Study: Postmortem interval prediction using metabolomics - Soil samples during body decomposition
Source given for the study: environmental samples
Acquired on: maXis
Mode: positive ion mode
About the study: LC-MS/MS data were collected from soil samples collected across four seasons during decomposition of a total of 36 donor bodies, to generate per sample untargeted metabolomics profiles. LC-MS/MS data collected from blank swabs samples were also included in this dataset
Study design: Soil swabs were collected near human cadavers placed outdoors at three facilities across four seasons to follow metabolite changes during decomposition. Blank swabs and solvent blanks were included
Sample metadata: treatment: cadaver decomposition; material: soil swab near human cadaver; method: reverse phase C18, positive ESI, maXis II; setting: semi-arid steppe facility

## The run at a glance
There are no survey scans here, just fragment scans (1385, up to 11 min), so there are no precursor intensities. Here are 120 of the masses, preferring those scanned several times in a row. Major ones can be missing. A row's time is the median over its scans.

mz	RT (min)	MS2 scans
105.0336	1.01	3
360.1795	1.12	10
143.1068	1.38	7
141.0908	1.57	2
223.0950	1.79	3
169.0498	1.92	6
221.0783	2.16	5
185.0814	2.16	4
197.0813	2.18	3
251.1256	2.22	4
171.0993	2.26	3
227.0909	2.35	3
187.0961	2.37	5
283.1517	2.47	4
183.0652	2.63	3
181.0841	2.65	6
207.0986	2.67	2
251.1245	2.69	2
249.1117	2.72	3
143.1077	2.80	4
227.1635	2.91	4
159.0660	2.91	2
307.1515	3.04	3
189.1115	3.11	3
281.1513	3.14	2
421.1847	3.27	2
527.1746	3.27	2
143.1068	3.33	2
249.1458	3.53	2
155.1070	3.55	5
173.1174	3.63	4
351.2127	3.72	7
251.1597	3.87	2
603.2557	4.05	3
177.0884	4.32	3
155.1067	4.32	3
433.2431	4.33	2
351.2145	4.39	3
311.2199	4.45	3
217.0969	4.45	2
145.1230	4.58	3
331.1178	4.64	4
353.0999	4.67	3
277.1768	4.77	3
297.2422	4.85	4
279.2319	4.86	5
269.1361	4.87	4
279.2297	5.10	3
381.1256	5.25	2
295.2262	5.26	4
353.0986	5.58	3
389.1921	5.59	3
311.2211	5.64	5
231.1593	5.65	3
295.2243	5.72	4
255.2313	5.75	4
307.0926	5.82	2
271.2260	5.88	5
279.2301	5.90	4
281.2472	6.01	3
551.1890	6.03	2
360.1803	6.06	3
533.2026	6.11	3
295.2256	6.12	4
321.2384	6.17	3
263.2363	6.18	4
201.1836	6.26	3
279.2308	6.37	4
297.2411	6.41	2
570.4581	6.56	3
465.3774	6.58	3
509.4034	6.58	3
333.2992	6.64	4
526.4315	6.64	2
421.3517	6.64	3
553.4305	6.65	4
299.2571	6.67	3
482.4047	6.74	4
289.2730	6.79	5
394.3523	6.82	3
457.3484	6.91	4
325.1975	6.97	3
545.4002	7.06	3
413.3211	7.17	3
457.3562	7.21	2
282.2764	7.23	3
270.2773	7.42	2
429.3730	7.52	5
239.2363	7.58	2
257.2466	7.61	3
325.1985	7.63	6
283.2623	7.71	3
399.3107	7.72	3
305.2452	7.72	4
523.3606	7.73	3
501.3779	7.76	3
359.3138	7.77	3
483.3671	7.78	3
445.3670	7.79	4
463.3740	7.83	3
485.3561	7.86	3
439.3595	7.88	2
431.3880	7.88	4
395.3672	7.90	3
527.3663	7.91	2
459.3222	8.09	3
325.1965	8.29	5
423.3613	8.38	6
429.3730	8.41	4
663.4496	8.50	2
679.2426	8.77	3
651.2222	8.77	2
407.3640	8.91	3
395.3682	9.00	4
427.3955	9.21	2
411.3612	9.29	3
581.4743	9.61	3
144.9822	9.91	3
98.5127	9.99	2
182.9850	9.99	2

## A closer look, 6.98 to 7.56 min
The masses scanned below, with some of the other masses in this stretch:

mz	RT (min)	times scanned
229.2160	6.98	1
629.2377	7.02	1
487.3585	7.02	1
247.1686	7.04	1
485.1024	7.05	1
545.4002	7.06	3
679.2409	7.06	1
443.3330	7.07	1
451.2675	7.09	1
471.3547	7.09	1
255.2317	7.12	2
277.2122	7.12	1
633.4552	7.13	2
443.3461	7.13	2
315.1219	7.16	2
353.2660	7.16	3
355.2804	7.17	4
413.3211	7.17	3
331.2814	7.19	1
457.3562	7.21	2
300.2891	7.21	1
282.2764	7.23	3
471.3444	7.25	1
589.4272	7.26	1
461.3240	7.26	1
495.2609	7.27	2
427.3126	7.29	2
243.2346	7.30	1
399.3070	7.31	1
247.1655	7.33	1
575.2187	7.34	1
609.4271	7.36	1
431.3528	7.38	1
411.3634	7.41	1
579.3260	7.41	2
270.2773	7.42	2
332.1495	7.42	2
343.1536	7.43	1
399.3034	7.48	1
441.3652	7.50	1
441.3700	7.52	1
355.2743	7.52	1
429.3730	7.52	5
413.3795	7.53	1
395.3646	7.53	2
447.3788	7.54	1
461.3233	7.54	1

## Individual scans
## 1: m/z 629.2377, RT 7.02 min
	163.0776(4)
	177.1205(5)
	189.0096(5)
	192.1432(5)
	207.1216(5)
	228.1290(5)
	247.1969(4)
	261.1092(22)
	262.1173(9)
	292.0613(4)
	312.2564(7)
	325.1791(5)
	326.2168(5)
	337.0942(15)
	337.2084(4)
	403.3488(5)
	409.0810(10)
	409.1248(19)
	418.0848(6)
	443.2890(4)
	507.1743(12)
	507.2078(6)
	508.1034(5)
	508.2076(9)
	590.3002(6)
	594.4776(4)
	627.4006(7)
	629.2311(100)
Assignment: Tentative composition C36H37O10+. This ion alone may not settle the call.

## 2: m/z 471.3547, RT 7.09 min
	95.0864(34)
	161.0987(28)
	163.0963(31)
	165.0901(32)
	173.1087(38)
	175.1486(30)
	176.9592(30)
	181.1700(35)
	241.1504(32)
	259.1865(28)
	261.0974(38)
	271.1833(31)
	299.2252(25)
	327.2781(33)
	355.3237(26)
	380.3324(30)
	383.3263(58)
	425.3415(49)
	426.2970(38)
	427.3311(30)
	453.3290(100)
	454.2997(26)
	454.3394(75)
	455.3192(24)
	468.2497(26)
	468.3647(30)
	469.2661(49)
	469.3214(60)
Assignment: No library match. No confident formula. Mass differences fit C2H7N to 426.2970. By mass alone: 95.0864 C7H11+.

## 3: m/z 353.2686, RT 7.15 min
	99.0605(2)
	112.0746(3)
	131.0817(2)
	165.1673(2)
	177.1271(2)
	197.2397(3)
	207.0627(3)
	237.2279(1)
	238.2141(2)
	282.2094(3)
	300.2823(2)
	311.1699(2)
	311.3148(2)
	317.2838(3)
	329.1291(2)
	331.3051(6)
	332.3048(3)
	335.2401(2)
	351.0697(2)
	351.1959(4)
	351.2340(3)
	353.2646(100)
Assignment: Tentative composition C19H38NaO4+. This ion alone may not settle the call.

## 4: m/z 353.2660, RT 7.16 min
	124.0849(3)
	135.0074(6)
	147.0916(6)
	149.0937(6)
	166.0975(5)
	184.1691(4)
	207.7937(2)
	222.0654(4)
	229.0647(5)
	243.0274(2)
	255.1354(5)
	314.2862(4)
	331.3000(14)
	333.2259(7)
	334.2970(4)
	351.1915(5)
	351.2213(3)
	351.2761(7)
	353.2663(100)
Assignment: Tentative composition C19H38NaO4+. This ion alone may not settle the call.

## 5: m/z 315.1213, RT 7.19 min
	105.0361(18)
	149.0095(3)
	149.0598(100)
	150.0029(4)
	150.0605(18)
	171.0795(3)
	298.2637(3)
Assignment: [M+H]+ of C18H18O5, probably Diethylene glycol dibenzoate, O=C(OCCOCCOC(=O)c1ccccc1)c1ccccc1. A better scan would help confirm this. Confidence 0.86.
Assigned peaks: 149.0598 C9H9O2+ (piece *CCOC(=O)c1ccccc1)
Candidates for C18H18O5 [M+H]+, with the chance of each: Diethylene glycol dibenzoate, O=C(OCCOCCOC(=O)c1ccccc1)c1ccccc1: 0.86 | none of these: 0.14

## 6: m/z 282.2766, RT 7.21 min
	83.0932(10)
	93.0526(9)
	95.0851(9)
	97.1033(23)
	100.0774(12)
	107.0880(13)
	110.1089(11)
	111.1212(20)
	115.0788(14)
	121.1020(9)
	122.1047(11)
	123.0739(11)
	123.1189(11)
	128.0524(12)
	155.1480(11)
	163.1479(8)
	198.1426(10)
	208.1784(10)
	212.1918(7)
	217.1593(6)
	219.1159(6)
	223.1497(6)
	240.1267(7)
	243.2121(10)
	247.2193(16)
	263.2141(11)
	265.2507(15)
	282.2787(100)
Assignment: Composition C18H36NO+; not identified further. A better scan would help confirm this. Some main peaks are unassigned, so the spectrum may be mixed.

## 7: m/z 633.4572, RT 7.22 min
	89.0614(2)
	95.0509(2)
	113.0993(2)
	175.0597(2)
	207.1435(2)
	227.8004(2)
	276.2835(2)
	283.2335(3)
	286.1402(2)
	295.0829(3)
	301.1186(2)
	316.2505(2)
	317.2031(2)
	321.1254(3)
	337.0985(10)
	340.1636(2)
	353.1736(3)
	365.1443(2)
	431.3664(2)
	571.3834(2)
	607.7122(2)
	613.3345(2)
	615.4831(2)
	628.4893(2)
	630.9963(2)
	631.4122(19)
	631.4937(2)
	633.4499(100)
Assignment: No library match. No confident formula. By mass alone: 95.0509 C6H7O+, 89.0614 C4H9O2+.

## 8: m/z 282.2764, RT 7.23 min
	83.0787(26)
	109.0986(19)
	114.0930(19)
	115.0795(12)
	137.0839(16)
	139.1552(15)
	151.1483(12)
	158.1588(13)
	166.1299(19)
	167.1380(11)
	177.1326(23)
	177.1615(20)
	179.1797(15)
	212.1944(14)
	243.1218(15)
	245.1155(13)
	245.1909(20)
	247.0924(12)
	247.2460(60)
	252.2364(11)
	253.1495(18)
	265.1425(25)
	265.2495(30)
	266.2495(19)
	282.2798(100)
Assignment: Composition C18H36NO+; not identified further. A better scan would help confirm this. Some main peaks are unassigned, so the spectrum may be mixed.

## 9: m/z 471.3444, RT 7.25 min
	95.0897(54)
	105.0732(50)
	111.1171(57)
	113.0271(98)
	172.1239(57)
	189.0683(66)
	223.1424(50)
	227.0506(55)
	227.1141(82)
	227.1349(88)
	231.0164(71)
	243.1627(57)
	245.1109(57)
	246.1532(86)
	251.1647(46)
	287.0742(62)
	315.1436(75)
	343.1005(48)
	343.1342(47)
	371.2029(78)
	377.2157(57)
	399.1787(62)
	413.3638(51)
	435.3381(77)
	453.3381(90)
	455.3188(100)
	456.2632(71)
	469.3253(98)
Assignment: Tentative composition C30H47O4+. A better scan would help confirm this.

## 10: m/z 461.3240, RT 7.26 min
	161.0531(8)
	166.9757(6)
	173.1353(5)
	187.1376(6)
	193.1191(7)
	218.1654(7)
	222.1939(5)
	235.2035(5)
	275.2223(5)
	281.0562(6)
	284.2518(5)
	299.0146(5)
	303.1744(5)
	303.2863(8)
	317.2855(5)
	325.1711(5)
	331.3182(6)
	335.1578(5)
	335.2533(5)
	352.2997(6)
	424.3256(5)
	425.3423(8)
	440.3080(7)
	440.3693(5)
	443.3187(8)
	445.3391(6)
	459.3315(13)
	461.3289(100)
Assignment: Tentative composition C28H45O5+.

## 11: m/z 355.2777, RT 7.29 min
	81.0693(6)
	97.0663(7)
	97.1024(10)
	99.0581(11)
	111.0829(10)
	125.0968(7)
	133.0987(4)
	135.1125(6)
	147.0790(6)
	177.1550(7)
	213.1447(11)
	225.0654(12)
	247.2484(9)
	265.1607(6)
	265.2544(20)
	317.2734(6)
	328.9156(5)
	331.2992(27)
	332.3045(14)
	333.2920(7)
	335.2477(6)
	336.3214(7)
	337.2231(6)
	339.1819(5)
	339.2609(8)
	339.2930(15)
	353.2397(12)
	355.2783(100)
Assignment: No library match. No confident formula. By mass alone: 97.1024 C7H13+, 97.0663 C6H9O+.

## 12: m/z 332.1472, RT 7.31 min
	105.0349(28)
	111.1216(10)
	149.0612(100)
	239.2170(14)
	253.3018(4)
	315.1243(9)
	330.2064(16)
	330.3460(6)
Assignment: Likely Diethylene glycol dibenzoate, O=C(OCCOCCOC(=O)c1ccccc1)c1ccccc1 or a close isomer (C18H18O5, [M+NH4]+). Confidence 0.76. Likely class: Benzene and substituted derivatives.
Assigned peaks: 315.1243 C18H19O5+ loss of NH3 | 149.0612 C9H9O2+ | 105.0349 C7H5O+
Candidates for C18H18O5 [M+NH4]+, with the chance of each: Diethylene glycol dibenzoate, O=C(OCCOCCOC(=O)c1ccccc1)c1ccccc1: 0.42 | none of these: 0.58

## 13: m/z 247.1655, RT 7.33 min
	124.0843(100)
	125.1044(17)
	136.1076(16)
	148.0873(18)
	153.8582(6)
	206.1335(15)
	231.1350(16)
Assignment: Composition C12H19N6+; not identified further. A better scan would help confirm this. Some main peaks are unassigned, so the spectrum may be mixed.

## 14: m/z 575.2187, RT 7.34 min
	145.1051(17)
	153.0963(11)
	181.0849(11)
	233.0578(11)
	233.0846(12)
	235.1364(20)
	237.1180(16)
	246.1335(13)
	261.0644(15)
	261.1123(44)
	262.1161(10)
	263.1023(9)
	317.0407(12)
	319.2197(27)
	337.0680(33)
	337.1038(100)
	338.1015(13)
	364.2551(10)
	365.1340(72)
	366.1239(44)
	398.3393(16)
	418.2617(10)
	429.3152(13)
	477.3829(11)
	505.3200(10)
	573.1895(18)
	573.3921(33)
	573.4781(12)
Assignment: Tentative composition C31H36NaO9+. A better scan would help confirm this. Confidence 0.63.
Assigned peaks: 263.1023 C16H16NaO2+

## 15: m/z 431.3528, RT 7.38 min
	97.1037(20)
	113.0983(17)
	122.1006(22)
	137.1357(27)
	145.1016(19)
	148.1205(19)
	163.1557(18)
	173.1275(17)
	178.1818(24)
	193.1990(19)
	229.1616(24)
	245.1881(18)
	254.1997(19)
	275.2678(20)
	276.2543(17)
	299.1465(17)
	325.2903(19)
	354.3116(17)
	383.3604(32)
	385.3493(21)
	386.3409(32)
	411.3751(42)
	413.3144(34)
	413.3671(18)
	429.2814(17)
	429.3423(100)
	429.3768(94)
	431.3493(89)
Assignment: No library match. No confident formula. Mass differences fit CH2O2 to 385.3493. By mass alone: 163.1557 C6H19N4O+.

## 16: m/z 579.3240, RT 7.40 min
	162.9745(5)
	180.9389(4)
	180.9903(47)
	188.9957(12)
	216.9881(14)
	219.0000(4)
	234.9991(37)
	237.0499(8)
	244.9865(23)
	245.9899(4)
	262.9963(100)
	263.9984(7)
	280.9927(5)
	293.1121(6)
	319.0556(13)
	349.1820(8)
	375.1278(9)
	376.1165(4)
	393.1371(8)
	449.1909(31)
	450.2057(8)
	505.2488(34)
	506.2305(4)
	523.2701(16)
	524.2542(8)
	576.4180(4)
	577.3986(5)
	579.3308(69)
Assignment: Tentative composition C28H52O10P+. Confidence 0.67.
Assigned peaks: 579.3308 C28H52O10P+ precursor | 523.2701 C24H44O10P+ loss of C4H8 | 449.1909 C20H34O9P+ | 244.9865 C8H6O7P+ | 237.0499 C8H14O6P+ | 234.9991 C7H8O7P+ | 216.9881 C7H6O6P+ | 188.9957 C6H6O5P+ | 180.9903 C4H6O6P+

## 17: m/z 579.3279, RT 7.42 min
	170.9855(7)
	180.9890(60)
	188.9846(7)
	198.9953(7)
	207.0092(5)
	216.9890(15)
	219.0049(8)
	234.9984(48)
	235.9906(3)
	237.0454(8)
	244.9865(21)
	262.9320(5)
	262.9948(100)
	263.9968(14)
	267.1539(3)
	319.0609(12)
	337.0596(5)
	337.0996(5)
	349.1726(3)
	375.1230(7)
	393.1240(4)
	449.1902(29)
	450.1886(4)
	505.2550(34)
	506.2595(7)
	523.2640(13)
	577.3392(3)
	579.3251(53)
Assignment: Tentative composition C28H52O10P+. Confidence 0.67.
Assigned peaks: 579.3251 C28H52O10P+ precursor | 523.2640 C24H44O10P+ loss of C4H8 | 505.2550 C24H42O9P+ loss of C4H10O | 449.1902 C20H34O9P+ | 244.9865 C8H6O7P+ | 234.9984 C7H8O7P+ | 219.0049 C7H8O6P+ | 216.9890 C7H6O6P+ | 180.9890 C4H6O6P+ | 170.9855 C6H4O4P+

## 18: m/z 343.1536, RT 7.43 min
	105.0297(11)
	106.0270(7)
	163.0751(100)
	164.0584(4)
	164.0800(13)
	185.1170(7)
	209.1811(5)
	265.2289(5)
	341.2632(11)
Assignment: Likely Di(propylene glycol) dibenzoate, CC(COCC(C)OC(=O)c1ccccc1)OC(=O)c1ccccc1 or a close isomer (C20H22O5, [M+H]+). Confidence 0.79. Likely class: Benzene and substituted derivatives. A better scan would help confirm this.
Assigned peaks: 185.1170 C10H17O3+ | 163.0751 C10H11O2+
Candidates for C20H22O5 [M+H]+, with the chance of each: Di(propylene glycol) dibenzoate, CC(COCC(C)OC(=O)c1ccccc1)OC(=O)c1ccccc1: 0.39 | 2-(2-benzoyloxypropoxy)propyl benzoate, CC(COC(=O)c1ccccc1)OCC(C)OC(=O)c1ccccc1: 0.09 | 3-(3-benzoyloxypropoxy)propyl benzoate, O=C(OCCCOCCCOC(=O)c1ccccc1)c1ccccc1: 0.08 | 2-(1-benzoyloxypropan-2-yloxy)propyl benzoate, CC(COC(=O)c1ccccc1)OC(C)COC(=O)c1ccccc1: 0.07 | none of these: 0.37

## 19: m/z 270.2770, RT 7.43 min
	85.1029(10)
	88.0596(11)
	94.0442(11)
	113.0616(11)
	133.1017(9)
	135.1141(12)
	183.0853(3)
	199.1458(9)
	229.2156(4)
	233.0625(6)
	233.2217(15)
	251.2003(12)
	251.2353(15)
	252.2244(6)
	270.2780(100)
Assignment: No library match. No confident formula.

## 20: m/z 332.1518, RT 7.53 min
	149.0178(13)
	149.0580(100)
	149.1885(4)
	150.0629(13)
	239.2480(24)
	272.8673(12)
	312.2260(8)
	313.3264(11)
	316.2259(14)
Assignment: Composition C18H22NO5+; not identified further. A better scan would help confirm this. Confidence 0.92.
Assigned peaks: 149.0580 C9H9O2+

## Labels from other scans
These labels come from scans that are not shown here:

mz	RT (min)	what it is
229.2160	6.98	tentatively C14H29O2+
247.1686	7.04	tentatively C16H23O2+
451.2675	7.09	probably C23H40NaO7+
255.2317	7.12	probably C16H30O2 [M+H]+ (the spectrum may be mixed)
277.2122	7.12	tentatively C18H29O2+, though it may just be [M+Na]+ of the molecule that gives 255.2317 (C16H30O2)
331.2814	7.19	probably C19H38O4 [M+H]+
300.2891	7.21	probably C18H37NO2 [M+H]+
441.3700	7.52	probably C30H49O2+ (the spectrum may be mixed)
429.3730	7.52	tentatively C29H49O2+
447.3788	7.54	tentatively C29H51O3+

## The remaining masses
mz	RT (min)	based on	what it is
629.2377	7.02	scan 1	tentatively C36H37O10+
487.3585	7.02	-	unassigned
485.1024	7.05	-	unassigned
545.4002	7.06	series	likely an ethoxylated polymer, one of a series with steps of C2H4O
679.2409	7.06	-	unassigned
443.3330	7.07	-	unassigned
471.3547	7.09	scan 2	unassigned
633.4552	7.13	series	likely an ethoxylated polymer, one of a series with steps of C2H4O
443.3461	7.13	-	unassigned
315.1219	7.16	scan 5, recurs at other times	likely Diethylene glycol dibenzoate, C18H18O5 [M+H]+, usually a lab contaminant (perhaps background, or a peak's tail)
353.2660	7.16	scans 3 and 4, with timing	probably [M+Na]+ of the molecule that gives 331.2814 (C19H38O4)
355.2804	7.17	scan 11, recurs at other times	unassigned (perhaps background, or a peak's tail)
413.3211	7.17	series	likely an ethoxylated polymer, one of a series with steps of C2H4O
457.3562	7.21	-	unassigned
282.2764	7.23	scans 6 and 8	probably C18H36NO+ (the spectrum may be mixed)
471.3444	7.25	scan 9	tentatively C30H47O4+
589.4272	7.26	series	likely an ethoxylated polymer, one of a series with steps of C2H4O
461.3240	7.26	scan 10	tentatively C28H45O5+
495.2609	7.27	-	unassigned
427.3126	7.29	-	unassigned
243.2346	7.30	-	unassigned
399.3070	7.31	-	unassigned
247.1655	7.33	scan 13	probably C12H19N6+ (the spectrum may be mixed)
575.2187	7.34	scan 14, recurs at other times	tentatively C31H36NaO9+ (perhaps background, or a peak's tail)
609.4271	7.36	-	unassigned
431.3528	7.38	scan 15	unassigned
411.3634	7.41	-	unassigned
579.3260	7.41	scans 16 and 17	tentatively C28H52O10P+
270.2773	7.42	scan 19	unassigned
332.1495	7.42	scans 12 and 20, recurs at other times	likely Diethylene glycol dibenzoate or an isomer, C18H18O5 [M+NH4]+, usually a lab contaminant (perhaps background, or a peak's tail)
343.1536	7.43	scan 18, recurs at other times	likely Di(propylene glycol) dibenzoate or an isomer, C20H22O5 [M+H]+, usually a lab contaminant (perhaps background, or a peak's tail)
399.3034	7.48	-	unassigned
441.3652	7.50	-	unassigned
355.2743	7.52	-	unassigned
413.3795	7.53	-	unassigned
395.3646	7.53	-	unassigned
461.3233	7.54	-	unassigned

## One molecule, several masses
- At 7.19 min, 2 masses probably come from one molecule, C19H38O4: 331.2814 [M+H]+ and 353.2660 [M+Na]+.